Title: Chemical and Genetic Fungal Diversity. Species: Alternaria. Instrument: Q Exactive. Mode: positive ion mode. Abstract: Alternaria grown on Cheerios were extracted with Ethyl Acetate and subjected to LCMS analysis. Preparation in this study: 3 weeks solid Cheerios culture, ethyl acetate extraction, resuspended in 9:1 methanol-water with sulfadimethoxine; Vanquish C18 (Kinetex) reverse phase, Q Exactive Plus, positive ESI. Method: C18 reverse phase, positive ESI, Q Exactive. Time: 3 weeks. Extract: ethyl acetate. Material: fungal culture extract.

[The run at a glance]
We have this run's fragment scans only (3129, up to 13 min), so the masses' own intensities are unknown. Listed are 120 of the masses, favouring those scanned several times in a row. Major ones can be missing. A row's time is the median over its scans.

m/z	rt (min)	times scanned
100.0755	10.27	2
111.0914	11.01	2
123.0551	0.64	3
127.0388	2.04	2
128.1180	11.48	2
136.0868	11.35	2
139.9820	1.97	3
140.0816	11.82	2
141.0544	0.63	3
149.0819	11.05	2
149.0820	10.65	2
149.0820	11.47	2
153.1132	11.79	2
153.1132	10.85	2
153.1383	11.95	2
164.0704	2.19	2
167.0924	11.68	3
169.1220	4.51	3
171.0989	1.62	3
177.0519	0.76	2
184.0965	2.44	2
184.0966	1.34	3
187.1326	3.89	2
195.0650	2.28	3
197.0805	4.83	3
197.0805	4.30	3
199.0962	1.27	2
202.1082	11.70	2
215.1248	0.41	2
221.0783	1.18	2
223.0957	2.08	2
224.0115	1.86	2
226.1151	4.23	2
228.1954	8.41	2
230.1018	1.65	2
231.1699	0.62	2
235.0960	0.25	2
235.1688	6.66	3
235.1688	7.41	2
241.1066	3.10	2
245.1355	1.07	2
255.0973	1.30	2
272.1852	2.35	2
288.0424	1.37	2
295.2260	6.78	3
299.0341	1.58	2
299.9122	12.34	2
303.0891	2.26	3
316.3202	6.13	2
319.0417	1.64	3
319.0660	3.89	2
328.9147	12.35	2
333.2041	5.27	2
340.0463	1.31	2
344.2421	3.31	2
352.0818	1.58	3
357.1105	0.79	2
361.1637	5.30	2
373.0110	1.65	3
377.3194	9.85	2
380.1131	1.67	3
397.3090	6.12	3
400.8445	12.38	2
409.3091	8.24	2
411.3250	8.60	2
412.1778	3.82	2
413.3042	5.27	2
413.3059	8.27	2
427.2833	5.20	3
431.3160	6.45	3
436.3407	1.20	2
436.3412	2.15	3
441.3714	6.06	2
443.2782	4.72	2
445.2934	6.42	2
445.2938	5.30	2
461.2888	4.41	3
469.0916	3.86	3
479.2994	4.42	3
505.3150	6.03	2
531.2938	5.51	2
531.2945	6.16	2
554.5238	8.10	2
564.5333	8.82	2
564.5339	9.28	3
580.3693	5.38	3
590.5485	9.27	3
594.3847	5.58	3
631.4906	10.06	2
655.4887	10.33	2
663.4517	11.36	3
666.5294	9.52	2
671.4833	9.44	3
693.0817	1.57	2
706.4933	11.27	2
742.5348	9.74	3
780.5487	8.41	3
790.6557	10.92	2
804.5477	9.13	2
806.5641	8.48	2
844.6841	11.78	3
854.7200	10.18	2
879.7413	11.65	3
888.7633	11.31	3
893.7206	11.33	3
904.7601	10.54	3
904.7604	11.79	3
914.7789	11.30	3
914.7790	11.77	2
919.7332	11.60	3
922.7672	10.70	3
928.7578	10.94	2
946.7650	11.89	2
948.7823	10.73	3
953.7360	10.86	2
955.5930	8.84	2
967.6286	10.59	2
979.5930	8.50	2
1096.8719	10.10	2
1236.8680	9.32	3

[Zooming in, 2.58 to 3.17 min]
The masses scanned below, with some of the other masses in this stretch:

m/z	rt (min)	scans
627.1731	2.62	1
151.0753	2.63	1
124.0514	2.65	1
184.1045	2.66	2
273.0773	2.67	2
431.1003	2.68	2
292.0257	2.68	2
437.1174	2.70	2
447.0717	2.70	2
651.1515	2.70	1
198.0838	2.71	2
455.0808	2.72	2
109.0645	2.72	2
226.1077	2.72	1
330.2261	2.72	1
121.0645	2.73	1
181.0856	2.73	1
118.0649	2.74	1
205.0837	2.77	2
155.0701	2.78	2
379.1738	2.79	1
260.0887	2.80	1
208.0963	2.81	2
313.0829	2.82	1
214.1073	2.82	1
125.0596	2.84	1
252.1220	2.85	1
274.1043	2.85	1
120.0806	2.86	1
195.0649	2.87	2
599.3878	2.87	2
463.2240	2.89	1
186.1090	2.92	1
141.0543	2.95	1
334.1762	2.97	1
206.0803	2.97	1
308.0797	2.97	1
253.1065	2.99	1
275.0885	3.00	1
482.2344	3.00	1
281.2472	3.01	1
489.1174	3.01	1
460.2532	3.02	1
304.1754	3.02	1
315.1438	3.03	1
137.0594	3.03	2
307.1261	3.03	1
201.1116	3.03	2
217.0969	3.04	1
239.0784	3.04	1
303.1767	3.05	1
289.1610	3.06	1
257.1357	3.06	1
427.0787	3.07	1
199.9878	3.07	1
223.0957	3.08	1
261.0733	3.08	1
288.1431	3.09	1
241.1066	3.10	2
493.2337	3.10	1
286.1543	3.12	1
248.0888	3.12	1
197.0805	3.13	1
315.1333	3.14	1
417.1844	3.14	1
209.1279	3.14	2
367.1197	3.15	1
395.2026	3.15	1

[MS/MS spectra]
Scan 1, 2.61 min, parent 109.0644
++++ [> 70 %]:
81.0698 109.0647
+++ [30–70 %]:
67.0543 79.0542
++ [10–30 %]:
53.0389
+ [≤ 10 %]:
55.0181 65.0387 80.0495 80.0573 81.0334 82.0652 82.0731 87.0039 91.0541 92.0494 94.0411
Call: Composition C7H9O+; not identified further.
Annotated peaks:
53.0389 C4H5+
65.0387 C5H5+
67.0543 C5H7+
79.0542 C6H7+
81.0334 C5H5O+
81.0698 C6H9+
91.0541 C7H7+
109.0647 C7H9O+ (precursor)

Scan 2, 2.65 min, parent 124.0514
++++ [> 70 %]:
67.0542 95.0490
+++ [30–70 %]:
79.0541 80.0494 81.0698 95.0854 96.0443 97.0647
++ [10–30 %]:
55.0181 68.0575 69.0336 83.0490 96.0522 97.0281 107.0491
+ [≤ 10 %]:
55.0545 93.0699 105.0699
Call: Low-mass fragments fit 107.0491 C7H7O+, 97.0281 C5H5O2+, 96.0443 C5H6NO+, 95.0490 C6H7O+, 83.0490 C5H7O+, 80.0494 C5H6N+, 79.0541 C6H7+, 69.0336 C4H5O+, 67.0542 C5H7+, 55.0545 C4H7+, 55.0181 C3H3O+. No formula scored well. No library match.

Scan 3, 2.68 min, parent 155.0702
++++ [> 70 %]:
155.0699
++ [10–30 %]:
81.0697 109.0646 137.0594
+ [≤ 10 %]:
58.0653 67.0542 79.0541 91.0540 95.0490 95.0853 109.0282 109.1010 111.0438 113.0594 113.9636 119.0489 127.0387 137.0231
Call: C8H11O3+; most likely C8H10O3 as [M+H]+. No structure assigned.
Annotated peaks:
67.0542 C5H7+
79.0541 C6H7+
81.0697 C6H9+
91.0540 C7H7+
95.0490 C6H7O+
109.0282 C6H5O2+
109.0646 C7H9O+
111.0438 C6H7O2+
113.0594 C6H9O2+
119.0489 C8H7O+
127.0387 C6H7O3+
137.0594 C8H9O2+
155.0699 C8H11O3+ (precursor)

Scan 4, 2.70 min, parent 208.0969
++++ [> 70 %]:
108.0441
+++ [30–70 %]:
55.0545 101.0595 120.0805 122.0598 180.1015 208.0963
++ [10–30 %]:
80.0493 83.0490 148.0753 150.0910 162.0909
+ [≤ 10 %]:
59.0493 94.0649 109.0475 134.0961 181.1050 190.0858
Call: Composition C11H14NO3+; not identified further.
Annotated peaks:
55.0545 C4H7+
59.0493 C3H7O+
80.0493 C5H6N+
83.0490 C5H7O+
94.0649 C6H8N+
101.0595 C5H9O2+
108.0441 C6H6NO+
120.0805 C8H10N+
122.0598 C7H8NO+
134.0961 C9H12N+
148.0753 C9H10NO+
150.0910 C9H12NO+
162.0909 C10H12NO+
180.1015 C10H14NO2+
208.0963 C11H14NO3+ (precursor)

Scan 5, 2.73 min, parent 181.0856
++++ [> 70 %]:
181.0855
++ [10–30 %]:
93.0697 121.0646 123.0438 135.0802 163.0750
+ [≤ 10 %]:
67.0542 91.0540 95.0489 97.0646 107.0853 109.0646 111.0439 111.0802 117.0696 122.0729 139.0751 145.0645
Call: Composition C10H13O3+; not identified further.
Annotated peaks:
67.0542 C5H7+
91.0540 C7H7+
93.0697 C7H9+
95.0489 C6H7O+
97.0646 C6H9O+
107.0853 C8H11+
109.0646 C7H9O+
111.0439 C6H7O2+
111.0802 C7H11O+
117.0696 C9H9+
121.0646 C8H9O+
122.0729 C8H10O+•
123.0438 C7H7O2+
135.0802 C9H11O+
139.0751 C8H11O2+
145.0645 C10H9O+
163.0750 C10H11O2+
181.0855 C10H13O3+ (precursor)

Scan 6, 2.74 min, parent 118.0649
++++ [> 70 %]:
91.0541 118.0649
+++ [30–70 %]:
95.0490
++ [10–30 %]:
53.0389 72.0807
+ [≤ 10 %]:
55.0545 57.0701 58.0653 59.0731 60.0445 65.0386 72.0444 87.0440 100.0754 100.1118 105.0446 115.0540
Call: Composition C8H8N+; not identified further.
Annotated peaks:
53.0389 C4H5+
65.0386 C5H5+
91.0541 C7H7+
118.0649 C8H8N+ (precursor)

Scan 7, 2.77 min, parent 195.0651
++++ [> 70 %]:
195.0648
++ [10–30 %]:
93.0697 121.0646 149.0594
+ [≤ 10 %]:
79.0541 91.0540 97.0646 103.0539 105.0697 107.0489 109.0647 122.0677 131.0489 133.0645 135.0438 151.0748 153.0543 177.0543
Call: Level 3: related to the [M+H]+ ion of Cantharidin, CC12C(=O)OC(=O)C1(C)C1CCC2O1, with -H2 (-2.0157 Da). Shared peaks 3, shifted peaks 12. Ion C10H11O4+, neutral C10H10O4. Reads as two fewer hydrogens (one more ring or double bond). The scaffold is a hypothesis.
Annotated peaks:
79.0541 C6H7+
91.0540 C7H7+
93.0697 C7H9+
97.0646 C6H9O+
103.0539 C8H7+
105.0697 C8H9+
107.0489 C7H7O+
109.0647 C7H9O+
121.0646 C8H9O+
131.0489 C9H7O+
133.0645 C9H9O+
135.0438 C8H7O2+
149.0594 C9H9O2+
151.0748 C9H11O2+
177.0543 C10H9O3+
195.0648 C10H11O4+ (precursor)

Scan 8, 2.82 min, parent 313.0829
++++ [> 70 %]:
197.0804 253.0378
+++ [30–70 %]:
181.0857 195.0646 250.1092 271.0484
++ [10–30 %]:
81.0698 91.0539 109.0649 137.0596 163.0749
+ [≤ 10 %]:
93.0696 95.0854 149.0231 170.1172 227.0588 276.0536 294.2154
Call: Low-mass fragments fit 137.0596 C8H9O2+, 109.0649 C7H9O+, 95.0854 C7H11+, 93.0696 C7H9+, 91.0539 C7H7+, 81.0698 C6H9+. No formula scored well. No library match.

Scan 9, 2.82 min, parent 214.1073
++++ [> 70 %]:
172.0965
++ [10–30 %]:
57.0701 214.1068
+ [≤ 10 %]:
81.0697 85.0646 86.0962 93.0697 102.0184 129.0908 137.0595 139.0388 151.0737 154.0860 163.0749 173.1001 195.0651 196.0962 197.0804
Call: Composition C10H16NO4+; not identified further.
Annotated peaks:
57.0701 C4H9+
85.0646 C5H9O+
86.0962 C5H12N+
139.0388 C7H7O3+
172.0965 C8H14NO3+
197.0804 C10H13O4+
214.1068 C10H16NO4+ (precursor)

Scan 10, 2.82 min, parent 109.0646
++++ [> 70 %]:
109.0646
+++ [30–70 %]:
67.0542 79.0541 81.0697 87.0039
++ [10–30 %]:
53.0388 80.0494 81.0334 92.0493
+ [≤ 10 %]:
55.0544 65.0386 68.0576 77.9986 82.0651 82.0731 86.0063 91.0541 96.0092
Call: Composition C7H9O+; not identified further.
Annotated peaks:
53.0388 C4H5+
55.0544 C4H7+
65.0386 C5H5+
67.0542 C5H7+
79.0541 C6H7+
81.0334 C5H5O+
81.0697 C6H9+
91.0541 C7H7+
109.0646 C7H9O+ (precursor)

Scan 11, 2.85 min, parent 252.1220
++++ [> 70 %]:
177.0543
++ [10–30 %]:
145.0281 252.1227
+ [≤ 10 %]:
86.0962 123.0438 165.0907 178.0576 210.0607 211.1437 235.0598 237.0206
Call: Composition C13H18NO4+; not identified further. Likely class: Cinnamic acids and derivatives.
Annotated peaks:
123.0438 C7H7O2+
177.0543 C10H9O3+
252.1227 C13H18NO4+ (precursor)

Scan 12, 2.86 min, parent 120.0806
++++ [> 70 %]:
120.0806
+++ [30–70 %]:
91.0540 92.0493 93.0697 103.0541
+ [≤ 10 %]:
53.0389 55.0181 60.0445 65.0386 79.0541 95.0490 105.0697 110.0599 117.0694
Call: Composition C8H10N+; not identified further.
Annotated peaks:
53.0389 C4H5+
65.0386 C5H5+
79.0541 C6H7+
91.0540 C7H7+
92.0493 C6H6N+
93.0697 C7H9+
103.0541 C8H7+
120.0806 C8H10N+ (precursor)

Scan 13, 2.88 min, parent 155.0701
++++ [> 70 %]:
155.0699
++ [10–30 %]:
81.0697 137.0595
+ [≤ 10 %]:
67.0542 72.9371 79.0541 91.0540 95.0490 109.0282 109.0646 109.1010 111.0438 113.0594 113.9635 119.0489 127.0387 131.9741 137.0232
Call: C8H11O3+; most likely C8H10O3 as [M+H]+. No structure assigned.
Annotated peaks:
67.0542 C5H7+
79.0541 C6H7+
81.0697 C6H9+
91.0540 C7H7+
95.0490 C6H7O+
109.0282 C6H5O2+
109.0646 C7H9O+
111.0438 C6H7O2+
113.0594 C6H9O2+
119.0489 C8H7O+
127.0387 C6H7O3+
137.0595 C8H9O2+
155.0699 C8H11O3+ (precursor)

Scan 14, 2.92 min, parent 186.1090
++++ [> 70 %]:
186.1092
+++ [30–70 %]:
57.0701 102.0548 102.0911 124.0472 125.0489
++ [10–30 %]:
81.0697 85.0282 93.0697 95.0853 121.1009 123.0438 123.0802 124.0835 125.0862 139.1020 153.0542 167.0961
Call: Low-mass fragments fit 102.0911 C5H12NO+, 57.0701 C4H9+. No formula scored well. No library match.

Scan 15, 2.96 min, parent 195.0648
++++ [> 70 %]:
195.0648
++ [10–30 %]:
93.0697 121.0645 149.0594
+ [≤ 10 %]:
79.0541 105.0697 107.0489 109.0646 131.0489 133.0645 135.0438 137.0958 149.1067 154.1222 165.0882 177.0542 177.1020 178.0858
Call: C10H11O4+; most likely C10H10O4 as [M+H]+. No structure assigned.
Annotated peaks:
79.0541 C6H7+
93.0697 C7H9+
105.0697 C8H9+
107.0489 C7H7O+
109.0646 C7H9O+
121.0645 C8H9O+
131.0489 C9H7O+
133.0645 C9H9O+
135.0438 C8H7O2+
149.0594 C9H9O2+
177.0542 C10H9O3+
195.0648 C10H11O4+ (precursor)

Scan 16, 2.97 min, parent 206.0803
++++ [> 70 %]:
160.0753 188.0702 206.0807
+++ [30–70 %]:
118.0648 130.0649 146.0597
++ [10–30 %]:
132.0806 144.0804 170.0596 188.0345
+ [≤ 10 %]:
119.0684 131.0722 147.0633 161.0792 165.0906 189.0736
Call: Putatively Indolelactic acid (C11H11NO3, [M+H]+): O=C(O)C(O)Cc1c[nH]c2ccccc12. Compound class: Indoles and derivatives.
Annotated peaks:
118.0648 C8H8N+ (piece *c1c[nH]c2ccccc12)
130.0649 C9H8N+ indolylmethyl (quinolinium)
132.0806 C9H10N+ (piece *Cc1c[nH]c2ccccc12)
144.0804 C10H10N+
146.0597 C9H8NO+
160.0753 C10H10NO+
170.0596 C11H8NO+
188.0702 C11H10NO2+
206.0807 C11H12NO3+ (precursor)

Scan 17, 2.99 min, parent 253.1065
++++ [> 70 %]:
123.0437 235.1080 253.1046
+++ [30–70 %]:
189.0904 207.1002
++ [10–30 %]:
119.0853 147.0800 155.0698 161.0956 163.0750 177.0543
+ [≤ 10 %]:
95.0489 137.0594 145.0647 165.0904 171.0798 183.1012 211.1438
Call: Precursor loses CH2O2 to 207.1002, CH2O2 + H2O to 189.0904. Low-mass fragments fit 155.0698 C8H11O3+, 123.0437 C7H7O2+, 119.0853 C9H11+, 95.0489 C6H7O+. No formula scored well. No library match.

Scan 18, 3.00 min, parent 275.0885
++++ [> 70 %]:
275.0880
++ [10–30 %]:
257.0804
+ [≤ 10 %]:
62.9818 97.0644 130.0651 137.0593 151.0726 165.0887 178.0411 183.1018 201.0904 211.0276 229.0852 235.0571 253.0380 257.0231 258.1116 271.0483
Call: Composition C13H16NaO5+; not identified further. This scan alone may not settle the call.

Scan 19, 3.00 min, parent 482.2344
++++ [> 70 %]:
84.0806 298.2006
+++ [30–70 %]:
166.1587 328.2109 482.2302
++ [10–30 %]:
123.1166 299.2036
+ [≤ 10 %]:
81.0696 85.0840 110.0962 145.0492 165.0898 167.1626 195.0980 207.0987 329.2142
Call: C22H37NNaO9+; most likely C22H37NO9 as [M+Na]+. No structure assigned. Another ion of the same compound would help confirm this.
Annotated peaks:
84.0806 C5H10N+
110.0962 C7H12N+
123.1166 C9H15+
165.0898 C10H13O2+
166.1587 C11H20N+
298.2006 C16H28NO4+
328.2109 C17H30NO5+
482.2302 C22H37NNaO9+ (precursor)

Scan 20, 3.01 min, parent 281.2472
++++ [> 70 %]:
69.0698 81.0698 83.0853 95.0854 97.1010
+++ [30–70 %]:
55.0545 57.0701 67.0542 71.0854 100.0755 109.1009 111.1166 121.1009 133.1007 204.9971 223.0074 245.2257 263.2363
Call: Precursor loses H2O to 263.2363, 2 H2O to 245.2257. Low-mass fragments fit 111.1166 C8H15+, 109.1009 C8H13+, 97.1010 C7H13+, 95.0854 C7H11+, 83.0853 C6H11+, 81.0698 C6H9+, 71.0854 C5H11+, 69.0698 C5H9+, 67.0542 C5H7+, 57.0701 C4H9+, 55.0545 C4H7+. No formula scored well. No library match.

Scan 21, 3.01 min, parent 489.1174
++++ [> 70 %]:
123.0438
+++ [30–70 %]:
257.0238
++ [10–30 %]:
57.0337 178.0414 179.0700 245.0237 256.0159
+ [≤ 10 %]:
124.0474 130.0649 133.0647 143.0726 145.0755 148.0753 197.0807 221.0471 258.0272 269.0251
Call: Low-mass fragments fit 130.0649 C9H8N+, 123.0438 C7H7O2+, 57.0337 C3H5O+. Candidate ion formulas, none certain: C19H25N2O11S+ 0.15. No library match.

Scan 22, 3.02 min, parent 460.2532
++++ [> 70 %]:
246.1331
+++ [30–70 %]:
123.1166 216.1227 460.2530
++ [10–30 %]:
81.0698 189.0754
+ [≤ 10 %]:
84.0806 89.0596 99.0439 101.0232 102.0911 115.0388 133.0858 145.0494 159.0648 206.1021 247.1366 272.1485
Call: Comes out with scan 19, and together they fit one molecule, C22H37NO9, as [M+Na]+ there and [M+H]+ here. That would make the ion C22H38NO9+.
Annotated peaks:
81.0698 C6H9+
84.0806 C5H10N+
89.0596 C4H9O2+
99.0439 C5H7O2+
101.0232 C4H5O3+
102.0911 C5H12NO+
115.0388 C5H7O3+
123.1166 C9H15+
145.0494 C6H9O4+
159.0648 C7H11O4+
189.0754 C8H13O5+
206.1021 C8H16NO5+
216.1227 C10H18NO4+
246.1331 C11H20NO5+
272.1485 C13H22NO5+
460.2530 C22H38NO9+ (precursor)
Candidates for C22H37NO9 [M+H]+, with the chance of each:
COC(=O)CCC(=O)OC1CC(C)(C)N(CCOC(=O)CCC(=O)OCCO)C(C)(C)C1 (in silico) 20%
other 80%

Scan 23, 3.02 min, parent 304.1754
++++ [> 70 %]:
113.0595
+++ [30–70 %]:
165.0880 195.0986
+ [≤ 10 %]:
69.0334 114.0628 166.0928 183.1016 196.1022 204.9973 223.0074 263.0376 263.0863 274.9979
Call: [M+NH4]+ of C14H22O6, probably C=C(C)C(=O)OCCOCCOCCOC(=O)C(=C)C. Much of the strong signal is not assigned to this ion.

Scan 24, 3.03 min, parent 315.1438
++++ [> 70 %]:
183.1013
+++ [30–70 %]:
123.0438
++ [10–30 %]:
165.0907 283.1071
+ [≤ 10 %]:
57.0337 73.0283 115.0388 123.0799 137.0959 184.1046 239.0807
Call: Ion formula probably C15H23O7+.
Annotated peaks:
73.0283 C3H5O2+
123.0438 C7H7O2+
137.0959 C9H13O+
165.0907 C10H13O2+
183.1013 C10H15O3+
Candidates for C15H22O7 [M+H]+, with the chance of each:
CC(CCc1ccc(O)cc1O)OC1OCC(O)C(O)C1O 11%
CC1=CC(=O)OC2CC(OC3OCC(O)C(O)C3O)CCC12 3%
other 86%

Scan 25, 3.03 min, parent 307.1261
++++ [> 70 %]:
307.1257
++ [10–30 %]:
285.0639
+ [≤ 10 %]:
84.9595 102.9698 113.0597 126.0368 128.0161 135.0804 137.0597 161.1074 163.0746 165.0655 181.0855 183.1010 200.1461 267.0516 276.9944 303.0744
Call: Low-mass fragments fit 161.1074 C10H13N2+, 137.0597 C8H9O2+, 135.0804 C9H11O+, 113.0597 C6H9O2+. No formula scored well. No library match.

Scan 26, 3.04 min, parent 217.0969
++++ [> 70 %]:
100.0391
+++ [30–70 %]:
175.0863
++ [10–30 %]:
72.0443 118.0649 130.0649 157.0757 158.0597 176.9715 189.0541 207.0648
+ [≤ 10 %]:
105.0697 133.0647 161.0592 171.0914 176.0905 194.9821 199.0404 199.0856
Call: Composition C12H13N2O2+; not identified further. Likely class: Indoles and derivatives.
Annotated peaks:
72.0443 C3H6NO+
100.0391 C4H6NO2+
118.0649 C8H8N+
130.0649 C9H8N+
133.0647 C9H9O+
157.0757 C10H9N2+
158.0597 C10H8NO+
171.0914 C11H11N2+
175.0863 C10H11N2O+
199.0856 C12H11N2O+

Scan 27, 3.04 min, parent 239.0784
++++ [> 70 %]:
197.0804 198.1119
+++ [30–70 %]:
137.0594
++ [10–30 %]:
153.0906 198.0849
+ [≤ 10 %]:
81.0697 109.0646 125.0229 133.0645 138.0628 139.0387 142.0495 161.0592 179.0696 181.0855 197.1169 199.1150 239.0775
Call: Ion formula probably C12H12N2NaO2+. Another ion of the same compound would help confirm this. Much of the strong signal is not assigned to this ion.

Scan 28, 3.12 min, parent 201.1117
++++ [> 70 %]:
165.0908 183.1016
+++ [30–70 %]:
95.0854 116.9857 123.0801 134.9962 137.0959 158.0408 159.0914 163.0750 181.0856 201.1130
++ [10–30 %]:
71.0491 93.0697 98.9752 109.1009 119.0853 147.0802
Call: Composition C10H17O4+; not identified further.
Annotated peaks:
71.0491 C4H7O+
93.0697 C7H9+
95.0854 C7H11+
109.1009 C8H13+
119.0853 C9H11+
123.0801 C8H11O+
137.0959 C9H13O+
147.0802 C10H11O+
165.0908 C10H13O2+
183.1016 C10H15O3+
201.1130 C10H17O4+ (precursor)

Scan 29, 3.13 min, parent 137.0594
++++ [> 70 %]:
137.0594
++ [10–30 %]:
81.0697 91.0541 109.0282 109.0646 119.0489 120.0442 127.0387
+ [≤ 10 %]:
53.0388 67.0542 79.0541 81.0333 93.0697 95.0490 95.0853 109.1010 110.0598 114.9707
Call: Composition C8H9O2+; not identified further.
Annotated peaks:
53.0388 C4H5+
67.0542 C5H7+
79.0541 C6H7+
81.0333 C5H5O+
81.0697 C6H9+
91.0541 C7H7+
93.0697 C7H9+
95.0490 C6H7O+
109.0282 C6H5O2+
109.0646 C7H9O+
119.0489 C8H7O+
137.0594 C8H9O2+ (precursor)

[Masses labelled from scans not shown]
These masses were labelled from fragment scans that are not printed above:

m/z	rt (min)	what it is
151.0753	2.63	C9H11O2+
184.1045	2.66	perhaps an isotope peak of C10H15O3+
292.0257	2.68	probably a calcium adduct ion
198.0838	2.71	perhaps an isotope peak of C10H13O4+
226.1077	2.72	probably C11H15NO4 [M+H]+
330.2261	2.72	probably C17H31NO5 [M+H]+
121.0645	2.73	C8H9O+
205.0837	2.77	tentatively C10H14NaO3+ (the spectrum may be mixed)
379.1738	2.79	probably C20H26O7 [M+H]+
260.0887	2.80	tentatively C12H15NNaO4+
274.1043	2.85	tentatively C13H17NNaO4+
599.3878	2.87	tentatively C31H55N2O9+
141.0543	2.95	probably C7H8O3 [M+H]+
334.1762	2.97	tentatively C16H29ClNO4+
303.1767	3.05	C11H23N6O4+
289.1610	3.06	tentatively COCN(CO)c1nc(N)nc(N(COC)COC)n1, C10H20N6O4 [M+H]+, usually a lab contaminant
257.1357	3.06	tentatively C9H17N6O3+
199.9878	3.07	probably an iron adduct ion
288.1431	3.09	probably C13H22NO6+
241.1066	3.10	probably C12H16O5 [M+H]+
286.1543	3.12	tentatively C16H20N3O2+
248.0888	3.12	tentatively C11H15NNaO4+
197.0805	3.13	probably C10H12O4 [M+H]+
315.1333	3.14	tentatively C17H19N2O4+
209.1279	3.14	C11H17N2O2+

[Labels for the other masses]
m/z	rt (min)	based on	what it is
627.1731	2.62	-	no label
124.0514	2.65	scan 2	no label
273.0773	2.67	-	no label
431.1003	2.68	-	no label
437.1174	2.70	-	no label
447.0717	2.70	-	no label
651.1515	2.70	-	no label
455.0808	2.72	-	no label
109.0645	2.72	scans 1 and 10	C7H9O+
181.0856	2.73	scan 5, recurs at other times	C10H13O3+ (perhaps background, or a peak's tail)
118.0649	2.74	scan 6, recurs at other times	C8H8N+ (perhaps background, or a peak's tail)
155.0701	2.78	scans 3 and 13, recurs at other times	probably C8H10O3 [M+H]+ (perhaps background, or a peak's tail)
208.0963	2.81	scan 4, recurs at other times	C11H14NO3+ (perhaps background, or a peak's tail)
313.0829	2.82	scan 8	no label
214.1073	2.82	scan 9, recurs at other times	C10H16NO4+ (perhaps background, or a peak's tail)
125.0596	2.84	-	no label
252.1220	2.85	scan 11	C13H18NO4+
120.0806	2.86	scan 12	C8H10N+
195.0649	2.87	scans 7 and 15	probably C10H10O4 [M+H]+
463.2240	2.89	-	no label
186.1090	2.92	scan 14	no label
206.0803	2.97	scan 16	putatively Indolelactic acid, C11H11NO3 [M+H]+
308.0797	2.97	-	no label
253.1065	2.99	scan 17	no label
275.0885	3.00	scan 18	probably C13H16NaO5+
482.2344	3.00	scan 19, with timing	probably [M+Na]+ of the molecule that gives 460.2532 (C22H37NO9)
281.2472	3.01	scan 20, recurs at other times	no label (perhaps background, or a peak's tail)
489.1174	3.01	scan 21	no label
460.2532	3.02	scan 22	probably C22H37NO9 [M+H]+
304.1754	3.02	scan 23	likely C=C(C)C(=O)OCCOCCOCCOC(=O)C(=C)C, C14H22O6 [M+NH4]+ (the spectrum may be mixed), usually a lab contaminant
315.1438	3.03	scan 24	tentatively C15H23O7+
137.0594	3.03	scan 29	C8H9O2+
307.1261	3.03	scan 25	no label
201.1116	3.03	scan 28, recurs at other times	C10H17O4+ (perhaps background, or a peak's tail)
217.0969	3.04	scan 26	C12H13N2O2+
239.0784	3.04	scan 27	tentatively C12H12N2NaO2+ (the spectrum may be mixed)
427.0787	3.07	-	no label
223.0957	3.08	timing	probably [M+H-H2O]+ of the molecule that gives 241.1066 (C12H16O5)
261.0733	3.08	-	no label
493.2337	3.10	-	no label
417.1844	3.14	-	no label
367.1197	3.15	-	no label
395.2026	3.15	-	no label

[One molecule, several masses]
- At 3.02 min, 2 masses probably come from one molecule, C22H37NO9: 460.2532 [M+H]+ and 482.2344 [M+Na]+.
- At 3.10 min, 2 masses probably come from one molecule, C12H16O5: 241.1066 [M+H]+ and 223.0957 [M+H-H2O]+.